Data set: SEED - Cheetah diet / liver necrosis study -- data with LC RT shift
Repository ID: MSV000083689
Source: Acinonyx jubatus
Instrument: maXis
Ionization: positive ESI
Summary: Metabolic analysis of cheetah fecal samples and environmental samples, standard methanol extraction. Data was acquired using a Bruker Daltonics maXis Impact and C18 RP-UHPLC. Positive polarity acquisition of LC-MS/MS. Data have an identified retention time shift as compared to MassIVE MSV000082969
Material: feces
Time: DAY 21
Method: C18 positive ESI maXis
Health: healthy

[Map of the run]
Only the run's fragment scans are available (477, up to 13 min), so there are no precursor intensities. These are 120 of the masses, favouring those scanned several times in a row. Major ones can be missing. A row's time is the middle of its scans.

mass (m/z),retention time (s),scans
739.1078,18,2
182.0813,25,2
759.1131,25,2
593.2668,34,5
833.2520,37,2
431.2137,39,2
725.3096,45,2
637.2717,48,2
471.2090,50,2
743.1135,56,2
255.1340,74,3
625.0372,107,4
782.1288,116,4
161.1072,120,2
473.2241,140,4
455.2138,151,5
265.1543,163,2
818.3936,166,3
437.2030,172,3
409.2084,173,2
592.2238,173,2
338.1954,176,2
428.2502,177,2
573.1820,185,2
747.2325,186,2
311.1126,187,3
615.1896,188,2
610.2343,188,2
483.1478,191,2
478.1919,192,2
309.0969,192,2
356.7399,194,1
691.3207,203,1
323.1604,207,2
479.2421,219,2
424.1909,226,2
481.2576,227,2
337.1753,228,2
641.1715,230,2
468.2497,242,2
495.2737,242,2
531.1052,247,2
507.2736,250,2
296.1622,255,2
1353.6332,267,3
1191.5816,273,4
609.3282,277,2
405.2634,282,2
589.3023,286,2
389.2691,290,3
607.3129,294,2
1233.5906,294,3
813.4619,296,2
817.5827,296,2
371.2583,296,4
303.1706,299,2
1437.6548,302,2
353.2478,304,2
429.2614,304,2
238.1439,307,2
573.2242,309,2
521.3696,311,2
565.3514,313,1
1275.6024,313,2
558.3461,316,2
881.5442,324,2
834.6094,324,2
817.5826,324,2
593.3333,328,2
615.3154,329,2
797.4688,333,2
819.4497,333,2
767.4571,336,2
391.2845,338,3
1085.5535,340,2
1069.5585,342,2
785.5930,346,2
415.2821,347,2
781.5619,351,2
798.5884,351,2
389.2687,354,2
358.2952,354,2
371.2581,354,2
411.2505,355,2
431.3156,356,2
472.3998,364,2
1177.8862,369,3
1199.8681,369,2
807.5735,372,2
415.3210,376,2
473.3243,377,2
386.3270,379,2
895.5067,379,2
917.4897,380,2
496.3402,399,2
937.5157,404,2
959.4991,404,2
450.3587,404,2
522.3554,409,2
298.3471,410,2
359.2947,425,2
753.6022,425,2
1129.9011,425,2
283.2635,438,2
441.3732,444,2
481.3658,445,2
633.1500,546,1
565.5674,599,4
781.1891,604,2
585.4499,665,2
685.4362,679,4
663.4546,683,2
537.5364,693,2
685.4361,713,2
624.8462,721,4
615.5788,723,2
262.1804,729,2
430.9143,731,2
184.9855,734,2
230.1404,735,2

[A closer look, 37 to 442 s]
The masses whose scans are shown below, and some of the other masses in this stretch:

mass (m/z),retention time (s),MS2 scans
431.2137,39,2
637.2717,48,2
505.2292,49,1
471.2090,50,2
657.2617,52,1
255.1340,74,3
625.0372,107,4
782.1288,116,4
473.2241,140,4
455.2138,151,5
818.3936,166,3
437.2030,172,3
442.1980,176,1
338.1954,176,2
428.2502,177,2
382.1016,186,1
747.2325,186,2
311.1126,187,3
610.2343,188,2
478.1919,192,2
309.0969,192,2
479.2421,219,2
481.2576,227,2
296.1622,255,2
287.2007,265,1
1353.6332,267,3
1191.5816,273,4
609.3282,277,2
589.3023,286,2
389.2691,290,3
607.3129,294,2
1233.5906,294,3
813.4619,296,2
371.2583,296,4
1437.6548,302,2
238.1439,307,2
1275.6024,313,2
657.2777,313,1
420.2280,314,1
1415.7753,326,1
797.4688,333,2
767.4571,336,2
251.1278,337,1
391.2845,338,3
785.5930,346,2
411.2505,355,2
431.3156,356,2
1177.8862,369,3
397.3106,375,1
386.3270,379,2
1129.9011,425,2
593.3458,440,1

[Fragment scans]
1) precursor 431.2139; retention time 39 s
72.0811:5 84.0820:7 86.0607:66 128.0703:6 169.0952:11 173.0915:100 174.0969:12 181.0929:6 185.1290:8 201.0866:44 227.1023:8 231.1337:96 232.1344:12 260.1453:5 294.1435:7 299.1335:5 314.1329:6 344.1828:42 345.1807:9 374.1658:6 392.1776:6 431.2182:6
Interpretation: Likely formula C18H30N4O8 ([M+H]+, ion C18H31N4O8+).
Peak assignments:
  m/z 72.0811 C4H10N+
  m/z 86.0607 C4H8NO+
  m/z 128.0703 C6H10NO2+
  m/z 173.0915 C7H13N2O3+
  m/z 181.0929 C4H13N4O4+
  m/z 185.1290 C9H17N2O2+
  m/z 201.0866 C8H13N2O4+
  m/z 227.1023 C10H15N2O4+
  m/z 231.1337 C10H19N2O4+
  m/z 344.1828 C15H26N3O6+
  m/z 431.2182 C18H31N4O8+ precursor
Possible structures for C18H30N4O8 [M+H]+ (probability):
  0.20 CC(C)C(NC(=O)C1CC(O)CN1C(=O)C1CC(O)CN1C(=O)C(N)CO)C(=O)O (in silico)
  0.80 none of these

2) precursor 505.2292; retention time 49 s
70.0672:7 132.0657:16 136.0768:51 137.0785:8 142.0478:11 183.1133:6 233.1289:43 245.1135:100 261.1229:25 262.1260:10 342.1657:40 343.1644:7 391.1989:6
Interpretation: Likely formula C24H32N4O8 ([M+H]+, ion C24H33N4O8+).
Peak assignments:
  m/z 132.0657 C5H10NO3+
  m/z 136.0768 C8H10NO+
  m/z 142.0478 C4H6N4O2+•
  m/z 183.1133 C9H15N2O2+
  m/z 233.1289 C13H17N2O2+
  m/z 245.1135 C10H17N2O5+
  m/z 261.1229 C14H17N2O3+
  m/z 342.1657 C15H24N3O6+
  m/z 391.1989 C19H27N4O5+
Possible structures for C24H32N4O8 [M+H]+ (probability):
  0.17 NC(Cc1ccc(O)cc1)C(=O)N1CCCC1C(=O)N1CC(O)CC1C(=O)N1CC(O)CC1C(=O)O (in silico)
  0.83 none of these

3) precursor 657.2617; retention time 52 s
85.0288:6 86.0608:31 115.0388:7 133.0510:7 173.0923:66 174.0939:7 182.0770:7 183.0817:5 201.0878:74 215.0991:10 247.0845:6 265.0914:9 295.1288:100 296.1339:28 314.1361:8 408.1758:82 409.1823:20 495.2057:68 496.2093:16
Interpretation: Likely formula C28H40N4O14 ([M+H]+, ion C28H41N4O14+).
Peak assignments:
  m/z 85.0288 C4H5O2+
  m/z 86.0608 C4H8NO+
  m/z 115.0388 C5H7O3+
  m/z 133.0510 C6H5N4+
  m/z 173.0923 C7H13N2O3+
  m/z 182.0770 C4H12N3O5+
  m/z 201.0878 C8H13N2O4+
  m/z 215.0991 C4H15N4O6+
  m/z 265.0914 C10H17O8+
  m/z 295.1288 C14H19N2O5+
  m/z 408.1758 C19H26N3O7+
  m/z 409.1823 C16H29N2O10+
  m/z 495.2057 C19H33N3O12+•

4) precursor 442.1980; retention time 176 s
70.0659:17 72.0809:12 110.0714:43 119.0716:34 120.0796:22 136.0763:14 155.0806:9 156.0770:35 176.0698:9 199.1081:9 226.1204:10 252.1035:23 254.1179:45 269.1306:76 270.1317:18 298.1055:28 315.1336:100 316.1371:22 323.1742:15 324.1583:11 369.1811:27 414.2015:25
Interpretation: Likely formula C23H27N3O6 ([M+H]+, ion C23H28N3O6+). Class: Carboxylic acids and derivatives. A better scan would help confirm this.
Peak assignments:
  m/z 70.0659 C4H8N+
  m/z 72.0809 C4H10N+
  m/z 110.0714 C5H8N3+
  m/z 136.0763 C8H10NO+
  m/z 156.0770 C6H10N3O2+
  m/z 199.1081 C9H15N2O3+
  m/z 226.1204 C12H18O4+•
  m/z 254.1179 C16H16NO2+
  m/z 315.1336 C17H19N2O4+
  m/z 369.1811 C21H25N2O4+
  m/z 414.2015 C22H28N3O5+
Possible structures for C23H27N3O6 [M+H]+ (probability):
  0.14 CC(C)C1NC(=O)C(N)Cc2ccc(O)c(c2)Oc2ccc(cc2)CC(C(=O)O)NC1=O (in silico)
  0.86 none of these

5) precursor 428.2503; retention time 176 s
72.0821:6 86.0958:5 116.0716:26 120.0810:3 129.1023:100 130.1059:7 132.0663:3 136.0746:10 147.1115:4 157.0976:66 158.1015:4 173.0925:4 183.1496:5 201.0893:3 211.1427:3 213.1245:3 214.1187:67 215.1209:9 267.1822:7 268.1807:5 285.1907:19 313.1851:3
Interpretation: Tentatively CC(C)C(NC(=O)CN)C(=O)NCC(=O)NC(C(=O)N1CCCC1C(=O)O)C(C)C or a related isomer (C19H33N5O6, [M+H]+).
Peak assignments:
  m/z 86.0958 C5H12N+
  m/z 116.0716 C5H10NO2+
  m/z 129.1023 C6H13N2O+
  m/z 136.0746 C6H8N4+•
  m/z 157.0976 C7H13N2O2+
  m/z 183.1496 C10H19N2O+
  m/z 214.1187 C9H16N3O3+
  m/z 267.1822 C13H23N4O2+
  m/z 268.1807 C17H22N3+

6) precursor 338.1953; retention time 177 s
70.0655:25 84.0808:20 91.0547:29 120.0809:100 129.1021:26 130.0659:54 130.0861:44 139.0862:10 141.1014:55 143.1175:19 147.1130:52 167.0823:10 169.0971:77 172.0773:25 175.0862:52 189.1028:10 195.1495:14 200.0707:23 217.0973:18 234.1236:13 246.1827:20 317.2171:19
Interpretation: Ion formula probably C16H29NNaO5+. This ion alone may not settle the call.

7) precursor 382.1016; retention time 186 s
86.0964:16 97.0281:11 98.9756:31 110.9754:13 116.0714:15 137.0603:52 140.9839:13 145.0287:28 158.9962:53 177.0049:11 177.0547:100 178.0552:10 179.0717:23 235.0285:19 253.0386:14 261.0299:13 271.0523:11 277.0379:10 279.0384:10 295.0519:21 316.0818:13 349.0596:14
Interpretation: Ion formula probably C17H17N3NaO6+. This ion alone may not settle the call.
Peak assignments:
  m/z 86.0964 C5H12N+
  m/z 97.0281 C5H5O2+
  m/z 116.0714 C5H10NO2+
  m/z 137.0603 C8H9O2+
  m/z 145.0287 C9H5O2+
  m/z 177.0547 C10H9O3+
  m/z 179.0717 C11H10NNa+•
  m/z 279.0384 C13H8N2NaO4+
  m/z 316.0818 C16H14NO6+

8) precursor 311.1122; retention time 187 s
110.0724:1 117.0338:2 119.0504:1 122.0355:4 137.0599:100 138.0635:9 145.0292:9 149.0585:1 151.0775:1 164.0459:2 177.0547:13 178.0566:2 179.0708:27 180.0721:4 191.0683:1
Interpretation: Ion formula C15H19O7+; adduct and structure open. Possibly formed in the source.
Peak assignments:
  m/z 137.0599 C8H9O2+
  m/z 145.0292 C9H5O2+
  m/z 177.0547 C10H9O3+
  m/z 179.0708 C10H11O3+

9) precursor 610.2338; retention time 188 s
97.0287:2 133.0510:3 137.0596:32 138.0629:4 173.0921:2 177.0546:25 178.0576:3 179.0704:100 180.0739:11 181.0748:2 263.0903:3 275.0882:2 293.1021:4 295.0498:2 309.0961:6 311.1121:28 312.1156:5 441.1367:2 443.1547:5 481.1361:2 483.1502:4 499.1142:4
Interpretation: Likely formula C25H36O16 ([M+NH4]+, ion C25H40NO16+).
Peak assignments:
  m/z 137.0596 C8H9O2+
  m/z 177.0546 C10H9O3+
  m/z 179.0704 C10H11O3+
  m/z 293.1021 C15H17O6+
  m/z 311.1121 C15H19O7+
  m/z 443.1547 C20H27O11+

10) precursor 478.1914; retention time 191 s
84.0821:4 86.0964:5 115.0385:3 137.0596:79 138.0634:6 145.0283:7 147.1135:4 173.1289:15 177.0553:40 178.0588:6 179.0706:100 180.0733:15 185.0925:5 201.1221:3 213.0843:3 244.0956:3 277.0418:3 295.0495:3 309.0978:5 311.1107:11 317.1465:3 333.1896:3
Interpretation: Ion formula probably C20H32NO12+.
Peak assignments:
  m/z 137.0596 C8H9O2+
  m/z 145.0283 C9H5O2+
  m/z 177.0553 C10H9O3+
  m/z 179.0706 C10H11O3+

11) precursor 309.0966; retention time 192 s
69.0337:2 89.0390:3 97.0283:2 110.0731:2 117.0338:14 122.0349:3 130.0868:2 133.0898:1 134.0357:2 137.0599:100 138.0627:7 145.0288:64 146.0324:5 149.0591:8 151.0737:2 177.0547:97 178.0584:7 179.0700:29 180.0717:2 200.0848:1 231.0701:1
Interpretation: Ion formula C15H17O7+; adduct and structure open.
Peak assignments:
  m/z 117.0338 C8H5O+
  m/z 137.0599 C8H9O2+
  m/z 145.0288 C9H5O2+
  m/z 149.0591 C9H9O2+
  m/z 177.0547 C10H9O3+
  m/z 179.0700 C10H11O3+

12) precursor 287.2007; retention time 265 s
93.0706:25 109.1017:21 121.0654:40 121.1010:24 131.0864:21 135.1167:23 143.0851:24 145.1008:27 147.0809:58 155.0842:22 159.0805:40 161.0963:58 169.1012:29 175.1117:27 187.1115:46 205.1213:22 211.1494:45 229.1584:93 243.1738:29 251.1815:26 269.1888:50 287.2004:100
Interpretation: Ion formula C19H27O2+; adduct and structure open.
Peak assignments:
  m/z 93.0706 C7H9+
  m/z 109.1017 C8H13+
  m/z 121.0654 C8H9O+
  m/z 121.1010 C9H13+
  m/z 131.0864 C10H11+
  m/z 135.1167 C10H15+
  m/z 143.0851 C11H11+
  m/z 145.1008 C11H13+
  m/z 147.0809 C10H11O+
  m/z 159.0805 C11H11O+
  m/z 161.0963 C11H13O+
  m/z 169.1012 C13H13+
  m/z 175.1117 C12H15O+
  m/z 187.1115 C13H15O+
  m/z 229.1584 C16H21O+
  m/z 243.1738 C17H23O+
  m/z 287.2004 C19H27O2+ precursor

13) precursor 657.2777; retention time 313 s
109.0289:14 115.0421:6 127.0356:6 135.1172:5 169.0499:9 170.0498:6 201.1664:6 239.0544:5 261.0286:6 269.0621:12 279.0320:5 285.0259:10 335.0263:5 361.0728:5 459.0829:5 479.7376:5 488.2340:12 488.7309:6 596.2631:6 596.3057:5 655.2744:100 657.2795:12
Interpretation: By mass alone: 169.0499 C8H9O4+, 135.1172 C10H15+, 109.0289 C6H5O2+.

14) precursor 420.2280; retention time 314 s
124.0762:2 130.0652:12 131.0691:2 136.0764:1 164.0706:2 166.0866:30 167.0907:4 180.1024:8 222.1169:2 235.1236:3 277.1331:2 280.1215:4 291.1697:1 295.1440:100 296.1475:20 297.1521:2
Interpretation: Ion formula probably C25H30N3O3+.
Peak assignments:
  m/z 130.0652 C9H8N+
  m/z 166.0866 C9H12NO2+
  m/z 180.1024 C10H14NO2+
  m/z 295.1440 C18H19N2O2+

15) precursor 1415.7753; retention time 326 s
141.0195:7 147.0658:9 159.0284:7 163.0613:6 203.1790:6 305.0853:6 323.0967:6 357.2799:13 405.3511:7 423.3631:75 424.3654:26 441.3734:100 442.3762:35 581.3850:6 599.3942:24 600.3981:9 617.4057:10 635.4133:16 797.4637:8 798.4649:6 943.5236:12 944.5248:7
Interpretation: By mass alone: 163.0613 C7H7N4O+, 147.0658 C6H11O4+.

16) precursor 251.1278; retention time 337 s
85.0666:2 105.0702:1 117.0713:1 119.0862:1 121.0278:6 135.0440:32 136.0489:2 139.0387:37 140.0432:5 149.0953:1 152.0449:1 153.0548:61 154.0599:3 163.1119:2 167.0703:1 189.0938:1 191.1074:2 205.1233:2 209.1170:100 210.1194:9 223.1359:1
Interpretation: Likely formula C14H18O4 ([M+H]+, ion C14H19O4+).
Peak assignments:
  m/z 121.0278 C7H5O2+
  m/z 135.0440 C8H7O2+
  m/z 139.0387 C7H7O3+
  m/z 153.0548 C8H9O3+
  m/z 209.1170 C12H17O3+

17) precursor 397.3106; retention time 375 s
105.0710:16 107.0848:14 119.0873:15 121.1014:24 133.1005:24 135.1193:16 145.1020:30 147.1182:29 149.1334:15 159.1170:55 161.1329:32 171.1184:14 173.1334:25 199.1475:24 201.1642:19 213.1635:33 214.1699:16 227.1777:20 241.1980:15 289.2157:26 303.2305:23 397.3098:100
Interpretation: Ion formula C27H41O2+; adduct and structure open.
Peak assignments:
  m/z 105.0710 C8H9+
  m/z 107.0848 C8H11+
  m/z 121.1014 C9H13+
  m/z 133.1005 C10H13+
  m/z 145.1020 C11H13+
  m/z 149.1334 C11H17+
  m/z 159.1170 C12H15+
  m/z 161.1329 C12H17+
  m/z 173.1334 C13H17+
  m/z 199.1475 C15H19+
  m/z 201.1642 C15H21+
  m/z 213.1635 C16H21+
  m/z 289.2157 C19H29O2+
  m/z 397.3098 C27H41O2+ precursor
Possible structures (probability):
  0.22 3beta,7alpha-Dihydroxy-5-cholestenoate, CC(CCCC(C)C1CCC2C3C(O)C=C4CC(O)CCC4(C)C3CCC12C)C(=O)O as [M+H-2H2O]+
  0.04 CC(CCCC(C)C1CCC2C3C=CC4=CC(O)CCC4(C)C3CCC12C)C(=O)O as [M+H-H2O]+
  0.04 3beta,4beta-dihydroxycholest-5-en-26-oate, CC(CCCC(C)C1CCC2C3CC=C4C(O)C(O)CCC4(C)C3CCC12C)C(=O)O as [M+H-2H2O]+
  0.70 none of these

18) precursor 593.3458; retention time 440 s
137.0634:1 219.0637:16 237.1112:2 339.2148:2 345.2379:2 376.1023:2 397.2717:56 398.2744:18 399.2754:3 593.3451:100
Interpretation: Likely formula C34H50O7 ([M+Na]+, ion C34H50NaO7+).
Peak assignments:
  m/z 219.0637 C10H12NaO4+
  m/z 397.2717 C24H38NaO3+
  m/z 593.3451 C34H50NaO7+ precursor

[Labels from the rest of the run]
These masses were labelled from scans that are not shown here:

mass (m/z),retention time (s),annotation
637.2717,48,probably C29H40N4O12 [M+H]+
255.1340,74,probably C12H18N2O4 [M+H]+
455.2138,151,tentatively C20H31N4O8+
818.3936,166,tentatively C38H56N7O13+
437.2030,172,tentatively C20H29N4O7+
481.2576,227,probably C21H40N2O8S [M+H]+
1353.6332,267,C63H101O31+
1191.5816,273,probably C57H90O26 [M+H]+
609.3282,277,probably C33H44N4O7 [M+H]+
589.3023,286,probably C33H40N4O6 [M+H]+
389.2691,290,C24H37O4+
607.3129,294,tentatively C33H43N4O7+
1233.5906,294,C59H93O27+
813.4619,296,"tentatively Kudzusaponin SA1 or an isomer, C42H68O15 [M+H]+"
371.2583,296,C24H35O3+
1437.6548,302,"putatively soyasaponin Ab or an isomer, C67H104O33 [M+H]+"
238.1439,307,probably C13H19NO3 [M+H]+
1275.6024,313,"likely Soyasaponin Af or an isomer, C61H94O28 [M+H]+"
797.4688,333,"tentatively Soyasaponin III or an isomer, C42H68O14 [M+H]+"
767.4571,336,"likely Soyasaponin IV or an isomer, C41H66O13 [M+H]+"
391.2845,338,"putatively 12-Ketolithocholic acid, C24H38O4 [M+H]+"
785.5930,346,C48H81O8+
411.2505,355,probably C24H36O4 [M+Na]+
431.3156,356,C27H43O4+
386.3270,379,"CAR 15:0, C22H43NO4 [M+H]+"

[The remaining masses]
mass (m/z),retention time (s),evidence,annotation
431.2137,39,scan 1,probably C18H30N4O8 [M+H]+
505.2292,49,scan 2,probably C24H32N4O8 [M+H]+
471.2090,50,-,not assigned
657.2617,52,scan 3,probably C28H40N4O14 [M+H]+
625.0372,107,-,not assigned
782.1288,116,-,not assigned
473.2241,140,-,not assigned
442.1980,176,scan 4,probably C23H27N3O6 [M+H]+
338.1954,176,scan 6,tentatively C16H29NNaO5+
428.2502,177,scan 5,"tentatively CC(C)C(NC(=O)CN)C(=O)NCC(=O)NC(C(=O)N1CCCC1C(=O)O)C(C)C or an isomer, C19H33N5O6 [M+H]+"
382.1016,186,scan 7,tentatively C17H17N3NaO6+
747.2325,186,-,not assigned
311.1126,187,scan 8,C15H19O7+
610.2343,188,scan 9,probably C25H36O16 [M+NH4]+
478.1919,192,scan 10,tentatively C20H32NO12+
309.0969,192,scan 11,C15H17O7+
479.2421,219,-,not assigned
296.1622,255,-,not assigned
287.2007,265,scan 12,C19H27O2+
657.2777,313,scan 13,not assigned
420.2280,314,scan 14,tentatively C25H30N3O3+
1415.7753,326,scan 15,not assigned
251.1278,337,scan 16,probably C14H18O4 [M+H]+
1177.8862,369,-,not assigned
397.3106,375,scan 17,C27H41O2+
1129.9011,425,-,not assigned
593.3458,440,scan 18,probably C34H50O7 [M+Na]+